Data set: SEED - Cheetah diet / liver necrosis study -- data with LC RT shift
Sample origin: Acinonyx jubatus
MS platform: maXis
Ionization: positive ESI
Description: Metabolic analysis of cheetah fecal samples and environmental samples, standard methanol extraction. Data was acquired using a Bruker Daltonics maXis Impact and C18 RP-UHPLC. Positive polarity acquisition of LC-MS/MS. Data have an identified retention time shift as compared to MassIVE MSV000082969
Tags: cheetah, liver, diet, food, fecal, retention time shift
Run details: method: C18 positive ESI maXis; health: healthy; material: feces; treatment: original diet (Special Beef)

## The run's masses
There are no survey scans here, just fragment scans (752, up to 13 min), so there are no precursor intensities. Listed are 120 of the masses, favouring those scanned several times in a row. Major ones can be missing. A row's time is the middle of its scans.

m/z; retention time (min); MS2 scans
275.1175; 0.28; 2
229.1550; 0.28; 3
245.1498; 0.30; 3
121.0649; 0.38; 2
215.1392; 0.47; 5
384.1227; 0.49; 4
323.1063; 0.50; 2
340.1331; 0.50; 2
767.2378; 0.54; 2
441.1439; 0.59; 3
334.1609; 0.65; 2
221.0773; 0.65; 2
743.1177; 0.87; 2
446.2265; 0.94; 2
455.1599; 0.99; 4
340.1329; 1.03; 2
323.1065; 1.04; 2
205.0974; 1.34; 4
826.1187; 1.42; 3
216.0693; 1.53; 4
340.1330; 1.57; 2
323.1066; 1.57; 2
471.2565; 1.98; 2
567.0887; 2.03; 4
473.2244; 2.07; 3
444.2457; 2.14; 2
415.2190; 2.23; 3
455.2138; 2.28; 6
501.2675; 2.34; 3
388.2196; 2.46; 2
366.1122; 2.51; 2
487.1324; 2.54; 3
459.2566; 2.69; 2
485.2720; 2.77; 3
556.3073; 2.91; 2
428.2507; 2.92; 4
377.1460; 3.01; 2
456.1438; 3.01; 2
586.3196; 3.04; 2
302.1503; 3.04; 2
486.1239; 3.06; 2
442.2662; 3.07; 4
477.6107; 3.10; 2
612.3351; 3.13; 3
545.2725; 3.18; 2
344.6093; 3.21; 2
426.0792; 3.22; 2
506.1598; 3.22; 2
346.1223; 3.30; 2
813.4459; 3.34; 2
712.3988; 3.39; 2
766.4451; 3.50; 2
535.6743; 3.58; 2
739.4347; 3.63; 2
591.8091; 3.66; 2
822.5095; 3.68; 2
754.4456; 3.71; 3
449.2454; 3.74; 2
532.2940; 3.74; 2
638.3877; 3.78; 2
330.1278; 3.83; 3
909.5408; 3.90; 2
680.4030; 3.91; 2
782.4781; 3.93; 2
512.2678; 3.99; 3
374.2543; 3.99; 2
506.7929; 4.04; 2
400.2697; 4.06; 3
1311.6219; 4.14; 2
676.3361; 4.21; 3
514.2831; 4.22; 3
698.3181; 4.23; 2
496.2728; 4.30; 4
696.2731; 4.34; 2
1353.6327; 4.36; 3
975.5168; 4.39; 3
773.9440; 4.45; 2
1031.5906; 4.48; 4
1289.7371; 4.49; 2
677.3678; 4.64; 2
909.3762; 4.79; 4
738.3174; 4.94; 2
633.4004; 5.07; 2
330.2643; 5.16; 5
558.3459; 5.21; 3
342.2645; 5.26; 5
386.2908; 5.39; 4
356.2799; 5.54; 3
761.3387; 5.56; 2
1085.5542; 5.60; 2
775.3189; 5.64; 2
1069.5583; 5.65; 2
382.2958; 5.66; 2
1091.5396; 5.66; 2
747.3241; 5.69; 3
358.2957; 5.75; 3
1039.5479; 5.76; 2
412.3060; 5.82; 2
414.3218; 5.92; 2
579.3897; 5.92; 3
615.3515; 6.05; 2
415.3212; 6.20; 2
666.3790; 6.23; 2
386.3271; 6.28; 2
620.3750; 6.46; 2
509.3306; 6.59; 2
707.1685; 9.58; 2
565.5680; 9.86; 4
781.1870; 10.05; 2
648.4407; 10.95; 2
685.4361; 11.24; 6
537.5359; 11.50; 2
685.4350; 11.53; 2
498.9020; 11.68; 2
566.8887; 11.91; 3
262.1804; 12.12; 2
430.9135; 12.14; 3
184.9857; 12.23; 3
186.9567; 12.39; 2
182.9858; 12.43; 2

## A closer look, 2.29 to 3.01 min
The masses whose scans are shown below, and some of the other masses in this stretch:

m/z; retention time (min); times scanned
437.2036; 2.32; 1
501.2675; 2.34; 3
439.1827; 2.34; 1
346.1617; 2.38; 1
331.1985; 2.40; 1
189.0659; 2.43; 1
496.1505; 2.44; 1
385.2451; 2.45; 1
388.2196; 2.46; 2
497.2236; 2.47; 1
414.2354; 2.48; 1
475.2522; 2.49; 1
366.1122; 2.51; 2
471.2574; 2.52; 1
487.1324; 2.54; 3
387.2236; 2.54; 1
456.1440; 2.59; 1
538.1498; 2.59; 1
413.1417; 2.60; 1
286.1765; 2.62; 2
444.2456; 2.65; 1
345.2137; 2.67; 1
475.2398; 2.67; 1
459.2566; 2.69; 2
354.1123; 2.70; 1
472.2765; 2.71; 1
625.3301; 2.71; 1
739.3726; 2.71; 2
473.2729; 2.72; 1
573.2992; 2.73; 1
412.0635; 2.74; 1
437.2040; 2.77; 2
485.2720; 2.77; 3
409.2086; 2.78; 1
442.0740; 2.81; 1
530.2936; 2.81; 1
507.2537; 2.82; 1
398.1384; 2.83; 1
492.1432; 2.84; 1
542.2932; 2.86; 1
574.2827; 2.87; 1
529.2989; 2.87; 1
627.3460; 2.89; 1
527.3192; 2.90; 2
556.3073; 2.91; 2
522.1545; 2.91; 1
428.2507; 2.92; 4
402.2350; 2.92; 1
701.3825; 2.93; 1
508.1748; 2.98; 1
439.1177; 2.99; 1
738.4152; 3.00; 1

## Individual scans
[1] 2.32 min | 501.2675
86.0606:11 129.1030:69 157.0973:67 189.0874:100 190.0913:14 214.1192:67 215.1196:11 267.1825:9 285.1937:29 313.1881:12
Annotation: Ion C21H37N6O8+, likely [M+H]+ of C21H36N6O8; structure open. Class: Carboxylic acids and derivatives.
Ranked candidates for C21H36N6O8 [M+H]+:
  CC(C)C(NC(=O)CN)C(=O)NCC(=O)NC(C(=O)N1CC(O)CC1C(=O)NCC(=O)O)C(C)C (in silico), p=14%
  none of these, p=86%
Fragment ions:
  86.0606 = C4H8NO+
  129.1030 = C6H13N2O+
  157.0973 = C7H13N2O2+
  189.0874 = C7H13N2O4+
  214.1192 = C9H16N3O3+
  267.1825 = C13H23N4O2+
  313.1881 = C14H25N4O4+

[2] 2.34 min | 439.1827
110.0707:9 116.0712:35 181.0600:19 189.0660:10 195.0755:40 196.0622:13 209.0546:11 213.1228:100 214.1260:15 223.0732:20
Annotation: Ion C19H27N4O8+, likely [M+H]+ of C19H26N4O8; structure open. A better scan would help confirm this.
Ranked candidates for C19H26N4O8 [M+H]+:
  NC(CCC(=O)O)C(=O)NC(CO)C(=O)NC(Cc1ccccc1)C(=O)NCC(=O)O (in silico), p=20%
  none of these, p=80%
Fragment ions:
  110.0707 = C5H8N3+
  116.0712 = C5H10NO2+
  189.0660 = C10H9N2O2+
  213.1228 = C10H17N2O3+

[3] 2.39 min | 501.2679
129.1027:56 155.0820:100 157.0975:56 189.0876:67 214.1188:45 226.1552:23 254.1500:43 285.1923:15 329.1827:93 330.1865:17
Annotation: Best ion formula, uncertain: C21H37N6O8+. This spectrum alone may not be enough to confirm it.
Fragment ions:
  129.1027 = C6H13N2O+
  155.0820 = C7H11N2O2+
  157.0975 = C7H13N2O2+
  189.0876 = C7H13N2O4+
  214.1188 = C9H16N3O3+
  226.1552 = C11H20N3O2+
  254.1500 = C12H20N3O3+
  285.1923 = C13H25N4O3+
  329.1827 = C14H25N4O5+

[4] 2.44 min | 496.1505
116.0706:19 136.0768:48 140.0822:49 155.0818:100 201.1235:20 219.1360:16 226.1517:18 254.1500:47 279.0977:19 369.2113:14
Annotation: By mass alone: 155.0818 C7H11N2O2+, 140.0822 C6H10N3O+, 116.0706 C5H10NO2+.

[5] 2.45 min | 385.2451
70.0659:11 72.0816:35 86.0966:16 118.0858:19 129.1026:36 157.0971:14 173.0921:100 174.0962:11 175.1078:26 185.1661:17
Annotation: Best ion formula, uncertain: C18H33N4O5+.
Ranked candidates for C18H32N4O5 [M+H]+:
  CC(C)CC(NC(=O)C(N)C(C)C)C(=O)N1CCCC1C(=O)NCC(=O)O, p=7%
  CCC(C)C(NC(=O)C(N)C(C)C)C(=O)N1CCCC1C(=O)NCC(=O)O (in silico), p=3%
  none of these, p=90%
Fragment ions:
  70.0659 = C4H8N+
  72.0816 = C4H10N+
  86.0966 = C5H12N+
  118.0858 = C5H12NO2+
  129.1026 = C6H13N2O+
  157.0971 = C7H13N2O2+
  173.0921 = C7H13N2O3+
  175.1078 = C7H15N2O3+
  185.1661 = C10H21N2O+

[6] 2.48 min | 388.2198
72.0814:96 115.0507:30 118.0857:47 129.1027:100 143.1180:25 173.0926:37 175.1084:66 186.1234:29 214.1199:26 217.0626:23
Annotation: Ion C16H30N5O6+, likely [M+H]+ of C16H29N5O6; structure open.
Fragment ions:
  72.0814 = C4H10N+
  115.0507 = C4H7N2O2+
  118.0857 = C5H12NO2+
  129.1027 = C6H13N2O+
  143.1180 = C7H15N2O+
  173.0926 = C7H13N2O3+
  175.1084 = C7H15N2O3+
  186.1234 = C8H16N3O2+
  214.1199 = C9H16N3O3+

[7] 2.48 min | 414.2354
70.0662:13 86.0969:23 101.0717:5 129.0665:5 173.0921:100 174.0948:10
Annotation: Best ion formula, uncertain: C18H32N5O6+.
Fragment ions:
  70.0662 = C4H8N+
  86.0969 = C5H12N+
  101.0717 = C4H9N2O+
  129.0665 = C5H9N2O2+
  173.0921 = C7H13N2O3+

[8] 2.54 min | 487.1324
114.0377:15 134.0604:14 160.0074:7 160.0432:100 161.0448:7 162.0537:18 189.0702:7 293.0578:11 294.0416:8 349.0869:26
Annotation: Best ion formula, uncertain: C19H27N4O7S2+.
Fragment ions:
  114.0377 = C5H8NS+
  134.0604 = C8H8NO+
  160.0074 = C5H6NO3S+
  160.0432 = C6H10NO2S+
  293.0578 = C10H15NO7S+•
  294.0416 = C17H12NS2+
  349.0869 = C16H17N2O5S+

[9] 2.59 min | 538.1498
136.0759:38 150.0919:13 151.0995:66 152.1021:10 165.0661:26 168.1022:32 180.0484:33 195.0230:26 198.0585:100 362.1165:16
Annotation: Best ion formula, uncertain: C23H28N3O10S+.
Fragment ions:
  136.0759 = C8H10NO+
  150.0919 = C9H12NO+
  151.0995 = C9H13NO+•
  165.0661 = C8H9N2O2+
  168.1022 = C9H14NO2+
  180.0484 = C9H10NOS+
  198.0585 = C9H12NO2S+
  362.1165 = C17H20N3O4S+

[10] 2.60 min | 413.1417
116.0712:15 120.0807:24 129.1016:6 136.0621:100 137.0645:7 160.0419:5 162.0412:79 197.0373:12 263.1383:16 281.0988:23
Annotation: [M+H]+ of C15H20N6O8, probably N6-Threonylcarbamoyladenosine, CC(O)C(NC(=O)Nc1ncnc2c1ncn2C1OC(CO)C(O)C1O)C(=O)O.
Ranked candidates for C15H20N6O8 [M+H]+:
  N6-Threonylcarbamoyladenosine, CC(O)C(NC(=O)Nc1ncnc2c1ncn2C1OC(CO)C(O)C1O)C(=O)O, p=74%
  none of these, p=26%
Fragment ions:
  116.0712 = C5H10NO2+
  120.0807 = C8H10N+
  129.1016 = C6H13N2O+
  136.0621 = C5H6N5+ protonated adenine
  162.0412 = C6H4N5O+
  263.1383 = C12H17N5O2+•

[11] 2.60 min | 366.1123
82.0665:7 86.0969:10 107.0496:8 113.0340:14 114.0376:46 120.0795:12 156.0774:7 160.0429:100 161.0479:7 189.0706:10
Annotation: Tentatively Amoxicillin, CC1(C)SC2C(NC(=O)C(N)c3ccc(O)cc3)C(=O)N2C1C(=O)O or a related isomer (C16H19N3O5S, [M+H]+).
Fragment ions:
  86.0969 = C5H12N+
  107.0496 = C7H7O+
  113.0340 = C4H5N2O2+
  114.0376 = C5H8NS+
  156.0774 = C6H10N3O2+
  160.0429 = C6H10NO2S+
  189.0706 = C15H9+

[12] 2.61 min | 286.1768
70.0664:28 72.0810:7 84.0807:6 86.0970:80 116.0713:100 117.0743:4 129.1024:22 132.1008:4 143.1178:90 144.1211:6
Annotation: Tentatively Gly-Ile-Pro, CCC(C)C(NC(=O)CN)C(=O)N1CCCC1C(=O)O or a related isomer (C13H23N3O4, [M+H]+).
Ranked candidates for C13H23N3O4 [M+H]+:
  Gly-Ile-Pro, CCC(C)C(NC(=O)CN)C(=O)N1CCCC1C(=O)O, p=42%
  Gly-Leu-Pro, CC(C)CC(NC(=O)CN)C(=O)N1CCCC1C(=O)O, p=7%
  none of these, p=51%
Fragment ions:
  72.0810 = C4H10N+
  84.0807 = C5H10N+
  86.0970 = C5H12N+
  116.0713 = C5H10NO2+
  129.1024 = C6H13N2O+
  143.1178 = C7H15N2O+

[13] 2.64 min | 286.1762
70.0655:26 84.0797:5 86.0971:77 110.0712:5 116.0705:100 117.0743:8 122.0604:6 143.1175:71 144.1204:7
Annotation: Tentatively Gly-Ile-Pro, CCC(C)C(NC(=O)CN)C(=O)N1CCCC1C(=O)O or a related isomer (C13H23N3O4, [M+H]+).
Ranked candidates for C13H23N3O4 [M+H]+:
  Gly-Ile-Pro, CCC(C)C(NC(=O)CN)C(=O)N1CCCC1C(=O)O, p=41%
  Gly-Leu-Pro, CC(C)CC(NC(=O)CN)C(=O)N1CCCC1C(=O)O, p=7%
  none of these, p=52%
Fragment ions:
  70.0655 = C4H8N+
  86.0971 = C5H12N+
  110.0712 = C5H8N3+
  116.0705 = C5H10NO2+
  122.0604 = C7H8NO+
  143.1175 = C7H15N2O+

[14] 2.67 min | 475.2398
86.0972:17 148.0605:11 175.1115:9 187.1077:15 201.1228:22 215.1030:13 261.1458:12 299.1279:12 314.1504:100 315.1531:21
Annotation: Best ion formula, uncertain: C20H35N4O9+. This spectrum alone may not be enough to confirm it.
Fragment ions:
  86.0972 = C5H12N+
  148.0605 = C5H10NO4+
  175.1115 = C12H15O+
  187.1077 = C8H15N2O3+
  201.1228 = C9H17N2O3+
  215.1030 = C9H15N2O4+
  261.1458 = C11H21N2O5+
  299.1279 = C18H19O4+
  314.1504 = C17H20N3O3+

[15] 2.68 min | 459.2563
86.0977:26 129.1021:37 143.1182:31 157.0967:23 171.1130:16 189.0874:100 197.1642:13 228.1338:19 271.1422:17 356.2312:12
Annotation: Best ion formula, uncertain: C19H35N6O7+. This spectrum alone may not be enough to confirm it.
Fragment ions:
  129.1021 = C6H13N2O+
  143.1182 = C7H15N2O+
  157.0967 = C7H13N2O2+
  171.1130 = C8H15N2O2+
  189.0874 = C7H13N2O4+
  228.1338 = C10H18N3O3+
  271.1422 = C13H21NO5+•

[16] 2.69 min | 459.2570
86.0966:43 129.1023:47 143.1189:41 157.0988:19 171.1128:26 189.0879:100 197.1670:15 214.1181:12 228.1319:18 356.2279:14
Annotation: By mass alone: 171.1128 C8H15N2O2+, 129.1023 C6H13N2O+, 86.0966 C5H12N+. Possible markers: 86.0966 (leucine or isoleucine immonium).

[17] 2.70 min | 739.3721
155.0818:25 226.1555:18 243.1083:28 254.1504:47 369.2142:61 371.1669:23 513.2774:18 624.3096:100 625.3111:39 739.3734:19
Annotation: By mass alone: 155.0818 C7H11N2O2+.

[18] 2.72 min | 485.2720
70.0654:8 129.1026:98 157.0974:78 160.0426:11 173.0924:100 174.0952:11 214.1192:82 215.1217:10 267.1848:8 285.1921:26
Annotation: Ion C21H37N6O7+, likely [M+H]+ of C21H36N6O7; structure open.
Ranked candidates for C21H36N6O7 [M+H]+:
  CC(C)C(NC(=O)CN)C(=O)NCC(=O)NC(C(=O)N1CCCC1C(=O)NCC(=O)O)C(C)C (in silico), p=19%
  none of these, p=81%
Fragment ions:
  70.0654 = C4H8N+
  129.1026 = C6H13N2O+
  157.0974 = C7H13N2O2+
  173.0924 = C7H13N2O3+
  214.1192 = C9H16N3O3+
  285.1921 = C13H25N4O3+

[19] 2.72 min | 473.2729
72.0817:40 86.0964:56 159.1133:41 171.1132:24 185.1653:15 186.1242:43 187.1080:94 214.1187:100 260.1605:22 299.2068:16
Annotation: Best ion formula, uncertain: C20H37N6O7+. A better scan would help confirm this.
Fragment ions:
  72.0817 = C4H10N+
  86.0964 = C5H12N+
  159.1133 = C7H15N2O2+
  171.1132 = C8H15N2O2+
  185.1653 = C10H21N2O+
  186.1242 = C8H16N3O2+
  187.1080 = C8H15N2O3+
  214.1187 = C9H16N3O3+
  260.1605 = C11H22N3O4+

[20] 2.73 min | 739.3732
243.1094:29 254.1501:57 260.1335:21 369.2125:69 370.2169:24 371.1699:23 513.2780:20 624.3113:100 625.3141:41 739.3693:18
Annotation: Not annotated.

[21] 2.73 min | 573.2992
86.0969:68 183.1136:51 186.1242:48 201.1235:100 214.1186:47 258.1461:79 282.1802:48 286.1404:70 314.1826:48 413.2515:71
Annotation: Best ion formula, uncertain: C23H41N8O9+. This spectrum alone may not be enough to confirm it.
Ranked candidates for C23H40N8O9 [M+H]+:
  CC(NC(=O)CNC(=O)C1CC(O)CN1C(=O)C(CCC(N)=O)NC(=O)CN)C(=O)NC(CCCCN)C(=O)O (in silico), p=10%
  none of these, p=90%
Fragment ions:
  86.0969 = C5H12N+
  183.1136 = C9H15N2O2+
  186.1242 = C8H16N3O2+
  201.1235 = C9H17N2O3+
  214.1186 = C9H16N3O3+
  282.1802 = C12H22N6O2+•
  286.1404 = C12H20N3O5+

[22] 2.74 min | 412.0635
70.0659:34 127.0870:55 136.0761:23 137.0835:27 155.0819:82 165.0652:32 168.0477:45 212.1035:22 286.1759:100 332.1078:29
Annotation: Precursor loses SO3 to 332.1078. By mass alone: 155.0819 C7H11N2O2+, 136.0761 C8H10NO+, 127.0870 C6H11N2O+. Possible markers: 136.0761 (tyrosine immonium).

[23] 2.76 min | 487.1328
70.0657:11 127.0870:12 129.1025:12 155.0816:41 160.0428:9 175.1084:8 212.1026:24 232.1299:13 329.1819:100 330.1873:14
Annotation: By mass alone: 155.0816 C7H11N2O2+, 129.1025 C6H13N2O+, 127.0870 C6H11N2O+, 70.0657 C4H8N+.

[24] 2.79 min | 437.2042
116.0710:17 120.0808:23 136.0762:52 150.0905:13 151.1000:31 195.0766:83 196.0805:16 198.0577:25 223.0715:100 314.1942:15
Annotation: By mass alone: 136.0762 C8H10NO+, 120.0808 C8H10N+, 116.0710 C5H10NO2+. Possible markers: 136.0762 (tyrosine immonium), 120.0808 (phenylalanine immonium).

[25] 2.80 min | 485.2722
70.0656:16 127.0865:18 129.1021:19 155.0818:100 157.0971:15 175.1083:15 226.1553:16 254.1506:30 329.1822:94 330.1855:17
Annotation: Ion C21H37N6O7+, likely [M+H]+ of C21H36N6O7; structure open. A better scan would help confirm this.
Fragment ions:
  70.0656 = C4H8N+
  127.0865 = C6H11N2O+
  129.1021 = C6H13N2O+
  155.0818 = C7H11N2O2+
  157.0971 = C7H13N2O2+
  175.1083 = C7H15N2O3+
  226.1553 = C11H20N3O2+
  254.1506 = C12H20N3O3+
  329.1822 = C14H25N4O5+

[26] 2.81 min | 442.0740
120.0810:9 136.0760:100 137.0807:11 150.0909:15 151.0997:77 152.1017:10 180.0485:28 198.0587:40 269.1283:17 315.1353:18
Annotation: By mass alone: 136.0760 C8H10NO+, 120.0810 C8H10N+. Possible markers: 136.0760 (tyrosine immonium).

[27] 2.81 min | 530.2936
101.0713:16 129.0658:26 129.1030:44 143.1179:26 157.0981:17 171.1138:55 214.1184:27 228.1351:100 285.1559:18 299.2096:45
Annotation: Best ion formula, uncertain: C22H40N7O8+.
Fragment ions:
  101.0713 = C4H9N2O+
  129.0658 = C5H9N2O2+
  129.1030 = C6H13N2O+
  143.1179 = C7H15N2O+
  157.0981 = C7H13N2O2+
  171.1138 = C8H15N2O2+
  214.1184 = C9H16N3O3+
  228.1351 = C10H18N3O3+

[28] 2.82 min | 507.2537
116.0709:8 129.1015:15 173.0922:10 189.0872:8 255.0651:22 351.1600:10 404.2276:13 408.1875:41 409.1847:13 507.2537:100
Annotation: Appears at about the same time as scan 18, and the two masses fit one molecule, C21H36N6O7, as [M+H]+ there and [M+Na]+ here. So this ion is probably C21H36N6NaO7+.
Fragment ions:
  116.0709 = C5H10NO2+
  173.0922 = C7H13N2O3+
  189.0872 = C7H13N2O4+
  351.1600 = C9H24N6NaO7+
  404.2276 = C18H31N5NaO4+
  507.2537 = C21H36N6NaO7+ precursor

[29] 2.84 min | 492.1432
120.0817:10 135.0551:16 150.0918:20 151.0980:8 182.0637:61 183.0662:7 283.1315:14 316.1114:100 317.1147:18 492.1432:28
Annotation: Best ion formula, uncertain: C22H26N3O8S+.
Ranked candidates for C22H25N3O8S [M+H]+:
  COc1c(C)cnc(CSc2nc3ccc(OC4OC(C(=O)O)C(O)C(O)C4O)cc3[nH]2)c1C (in silico), p=17%
  none of these, p=83%
Fragment ions:
  120.0817 = C8H10N+
  135.0551 = C7H7N2O+
  150.0918 = C9H12NO+
  182.0637 = C9H12NOS+
  283.1315 = C16H17N3O2+•
  316.1114 = C16H18N3O2S+
  492.1432 = C22H26N3O8S+ precursor

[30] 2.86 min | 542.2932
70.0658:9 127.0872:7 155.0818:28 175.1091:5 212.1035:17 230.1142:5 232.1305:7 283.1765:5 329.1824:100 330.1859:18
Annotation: By mass alone: 155.0818 C7H11N2O2+, 127.0872 C6H11N2O+, 70.0658 C4H8N+.

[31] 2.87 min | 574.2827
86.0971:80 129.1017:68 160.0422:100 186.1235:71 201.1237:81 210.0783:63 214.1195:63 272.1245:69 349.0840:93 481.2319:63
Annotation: By mass alone: 86.0971 C5H12N+. Possible markers: 86.0971 (leucine or isoleucine immonium).

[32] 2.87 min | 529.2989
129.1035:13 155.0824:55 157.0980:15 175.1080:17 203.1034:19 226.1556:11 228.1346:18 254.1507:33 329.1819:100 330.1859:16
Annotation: By mass alone: 157.0980 C7H13N2O2+.

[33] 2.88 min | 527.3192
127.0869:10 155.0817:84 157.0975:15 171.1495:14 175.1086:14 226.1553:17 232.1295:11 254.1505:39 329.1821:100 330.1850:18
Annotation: Ion C24H43N6O7+, likely [M+H]+ of C24H42N6O7; structure open. Class: Polypeptides.
Ranked candidates for C24H42N6O7 [M+H]+:
  CC(C)C(N)C(=O)NC(C(=O)N1CCCC1C(=O)NCC(=O)NC(C(=O)NCC(=O)O)C(C)C)C(C)C (in silico), p=22%
  none of these, p=78%
Fragment ions:
  127.0869 = C6H11N2O+
  155.0817 = C7H11N2O2+
  157.0975 = C7H13N2O2+
  171.1495 = C9H19N2O+
  175.1086 = C7H15N2O3+
  226.1553 = C11H20N3O2+
  232.1295 = C9H18N3O4+
  254.1505 = C12H20N3O3+
  329.1821 = C14H25N4O5+

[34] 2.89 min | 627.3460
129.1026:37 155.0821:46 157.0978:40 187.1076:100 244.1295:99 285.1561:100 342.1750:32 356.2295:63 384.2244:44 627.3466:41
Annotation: By mass alone: 157.0978 C7H13N2O2+, 155.0821 C7H11N2O2+, 129.1026 C6H13N2O+.

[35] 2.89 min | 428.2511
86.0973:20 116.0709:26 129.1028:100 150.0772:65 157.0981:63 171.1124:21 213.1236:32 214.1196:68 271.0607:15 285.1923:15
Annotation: Tentatively CC(C)C(NC(=O)CN)C(=O)NCC(=O)NC(C(=O)N1CCCC1C(=O)O)C(C)C or a related isomer (C19H33N5O6, [M+H]+).
Fragment ions:
  86.0973 = C5H12N+
  116.0709 = C5H10NO2+
  129.1028 = C6H13N2O+
  157.0981 = C7H13N2O2+
  171.1124 = C8H15N2O2+
  213.1236 = C10H17N2O3+
  214.1196 = C9H16N3O3+
  285.1923 = C13H25N4O3+

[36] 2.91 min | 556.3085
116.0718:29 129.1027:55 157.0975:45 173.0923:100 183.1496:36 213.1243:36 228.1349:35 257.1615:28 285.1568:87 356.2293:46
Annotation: By mass alone: 173.0923 C7H13N2O3+, 157.0975 C7H13N2O2+, 129.1027 C6H13N2O+.

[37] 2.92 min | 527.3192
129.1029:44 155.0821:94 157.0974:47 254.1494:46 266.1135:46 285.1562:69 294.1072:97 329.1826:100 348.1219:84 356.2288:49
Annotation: Ion C24H43N6O7+, likely [M+H]+ of C24H42N6O7; structure open. A better scan would help confirm this.
Ranked candidates for C24H42N6O7 [M+H]+:
  CC(C)C(N)C(=O)NC(C(=O)N1CCCC1C(=O)NCC(=O)NC(C(=O)NCC(=O)O)C(C)C)C(C)C (in silico), p=20%
  none of these, p=80%
Fragment ions:
  129.1029 = C6H13N2O+
  155.0821 = C7H11N2O2+
  157.0974 = C7H13N2O2+
  266.1135 = C12H16N3O4+
  285.1562 = C12H21N4O4+
  294.1072 = C11H14N6O4+•
  329.1826 = C14H25N4O5+
  356.2288 = C16H30N5O4+

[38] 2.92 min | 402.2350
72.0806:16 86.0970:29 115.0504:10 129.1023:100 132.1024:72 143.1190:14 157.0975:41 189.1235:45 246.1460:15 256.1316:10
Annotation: Ion C17H32N5O6+, likely [M+H]+ of C17H31N5O6; structure open.
Ranked candidates for C17H31N5O6 [M+H]+:
  CC(C)CC(NC(=O)CNC(=O)CNC(=O)C(NC(=O)CN)C(C)C)C(=O)O (in silico), p=19%
  none of these, p=81%
Fragment ions:
  72.0806 = C4H10N+
  86.0970 = C5H12N+
  115.0504 = C4H7N2O2+
  129.1023 = C6H13N2O+
  132.1024 = C6H14NO2+
  143.1190 = C7H15N2O+
  157.0975 = C7H13N2O2+
  189.1235 = C8H17N2O3+
  246.1460 = C10H20N3O4+

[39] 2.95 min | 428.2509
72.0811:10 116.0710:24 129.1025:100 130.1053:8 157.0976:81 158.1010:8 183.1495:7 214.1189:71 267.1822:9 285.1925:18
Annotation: Tentatively CC(C)C(NC(=O)CN)C(=O)NCC(=O)NC(C(=O)N1CCCC1C(=O)O)C(C)C or a related isomer (C19H33N5O6, [M+H]+).
Fragment ions:
  72.0811 = C4H10N+
  116.0710 = C5H10NO2+
  129.1025 = C6H13N2O+
  157.0976 = C7H13N2O2+
  183.1495 = C10H19N2O+
  214.1189 = C9H16N3O3+
  267.1822 = C13H23N4O2+
  285.1925 = C13H25N4O3+

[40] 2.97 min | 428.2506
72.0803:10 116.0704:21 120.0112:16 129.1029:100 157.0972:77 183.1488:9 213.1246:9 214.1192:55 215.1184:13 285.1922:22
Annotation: Tentatively CC(C)C(NC(=O)CN)C(=O)NCC(=O)NC(C(=O)N1CCCC1C(=O)O)C(C)C or a related isomer (C19H33N5O6, [M+H]+). Class: Polypeptides.
Fragment ions:
  72.0803 = C4H10N+
  116.0704 = C5H10NO2+
  129.1029 = C6H13N2O+
  157.0972 = C7H13N2O2+
  183.1488 = C10H19N2O+
  213.1246 = C10H17N2O3+
  214.1192 = C9H16N3O3+
  215.1184 = C13H15N2O+
  285.1922 = C13H25N4O3+

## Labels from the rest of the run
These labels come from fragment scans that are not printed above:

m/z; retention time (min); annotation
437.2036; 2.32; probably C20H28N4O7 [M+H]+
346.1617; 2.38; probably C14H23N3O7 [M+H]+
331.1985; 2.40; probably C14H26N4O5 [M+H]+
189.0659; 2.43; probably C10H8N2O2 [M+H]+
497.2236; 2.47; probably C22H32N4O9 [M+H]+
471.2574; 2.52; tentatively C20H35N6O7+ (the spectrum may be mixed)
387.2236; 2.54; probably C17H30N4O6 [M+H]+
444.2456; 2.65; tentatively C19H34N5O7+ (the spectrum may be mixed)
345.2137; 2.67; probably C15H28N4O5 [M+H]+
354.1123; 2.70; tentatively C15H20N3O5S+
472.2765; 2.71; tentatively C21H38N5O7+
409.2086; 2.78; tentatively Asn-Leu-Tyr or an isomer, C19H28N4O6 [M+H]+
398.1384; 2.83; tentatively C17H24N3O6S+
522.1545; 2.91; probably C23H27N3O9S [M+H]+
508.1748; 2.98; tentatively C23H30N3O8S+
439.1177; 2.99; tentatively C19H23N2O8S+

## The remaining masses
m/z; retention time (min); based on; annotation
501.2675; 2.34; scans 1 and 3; probably C21H36N6O8 [M+H]+
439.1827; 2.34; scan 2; probably C19H26N4O8 [M+H]+
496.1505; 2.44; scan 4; unassigned
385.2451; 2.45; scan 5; tentatively C18H33N4O5+
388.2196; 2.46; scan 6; probably C16H29N5O6 [M+H]+
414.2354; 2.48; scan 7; tentatively C18H32N5O6+
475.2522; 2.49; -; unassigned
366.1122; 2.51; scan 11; tentatively Amoxicillin or an isomer, C16H19N3O5S [M+H]+
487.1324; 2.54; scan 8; tentatively C19H27N4O7S2+
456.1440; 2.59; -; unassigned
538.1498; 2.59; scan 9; tentatively C23H28N3O10S+
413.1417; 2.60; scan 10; likely N6-Threonylcarbamoyladenosine, C15H20N6O8 [M+H]+
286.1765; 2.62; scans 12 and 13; tentatively Gly-Ile-Pro or an isomer, C13H23N3O4 [M+H]+
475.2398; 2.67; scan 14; tentatively C20H35N4O9+
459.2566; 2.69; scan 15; tentatively C19H35N6O7+
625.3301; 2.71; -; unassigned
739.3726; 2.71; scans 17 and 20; unassigned
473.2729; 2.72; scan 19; tentatively C20H37N6O7+
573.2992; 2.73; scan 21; tentatively C23H41N8O9+
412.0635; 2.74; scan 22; unassigned
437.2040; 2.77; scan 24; unassigned
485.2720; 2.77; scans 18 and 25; probably C21H36N6O7 [M+H]+
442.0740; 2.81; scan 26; unassigned
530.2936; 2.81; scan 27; tentatively C22H40N7O8+
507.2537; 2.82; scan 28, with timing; probably [M+Na]+ of the molecule that gives 485.2720 (C21H36N6O7)
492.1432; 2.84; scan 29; tentatively C22H26N3O8S+
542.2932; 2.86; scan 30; unassigned
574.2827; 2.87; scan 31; unassigned
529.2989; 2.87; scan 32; unassigned
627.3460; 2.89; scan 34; unassigned
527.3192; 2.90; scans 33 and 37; probably C24H42N6O7 [M+H]+
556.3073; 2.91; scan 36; unassigned
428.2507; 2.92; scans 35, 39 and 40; tentatively CC(C)C(NC(=O)CN)C(=O)NCC(=O)NC(C(=O)N1CCCC1C(=O)O)C(C)C or an isomer, C19H33N5O6 [M+H]+
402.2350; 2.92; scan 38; probably C17H31N5O6 [M+H]+
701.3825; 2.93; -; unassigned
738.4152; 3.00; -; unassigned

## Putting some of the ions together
- At 2.77 min, 2 masses probably come from one molecule, C21H36N6O7: 485.2720 [M+H]+ and 507.2537 [M+Na]+.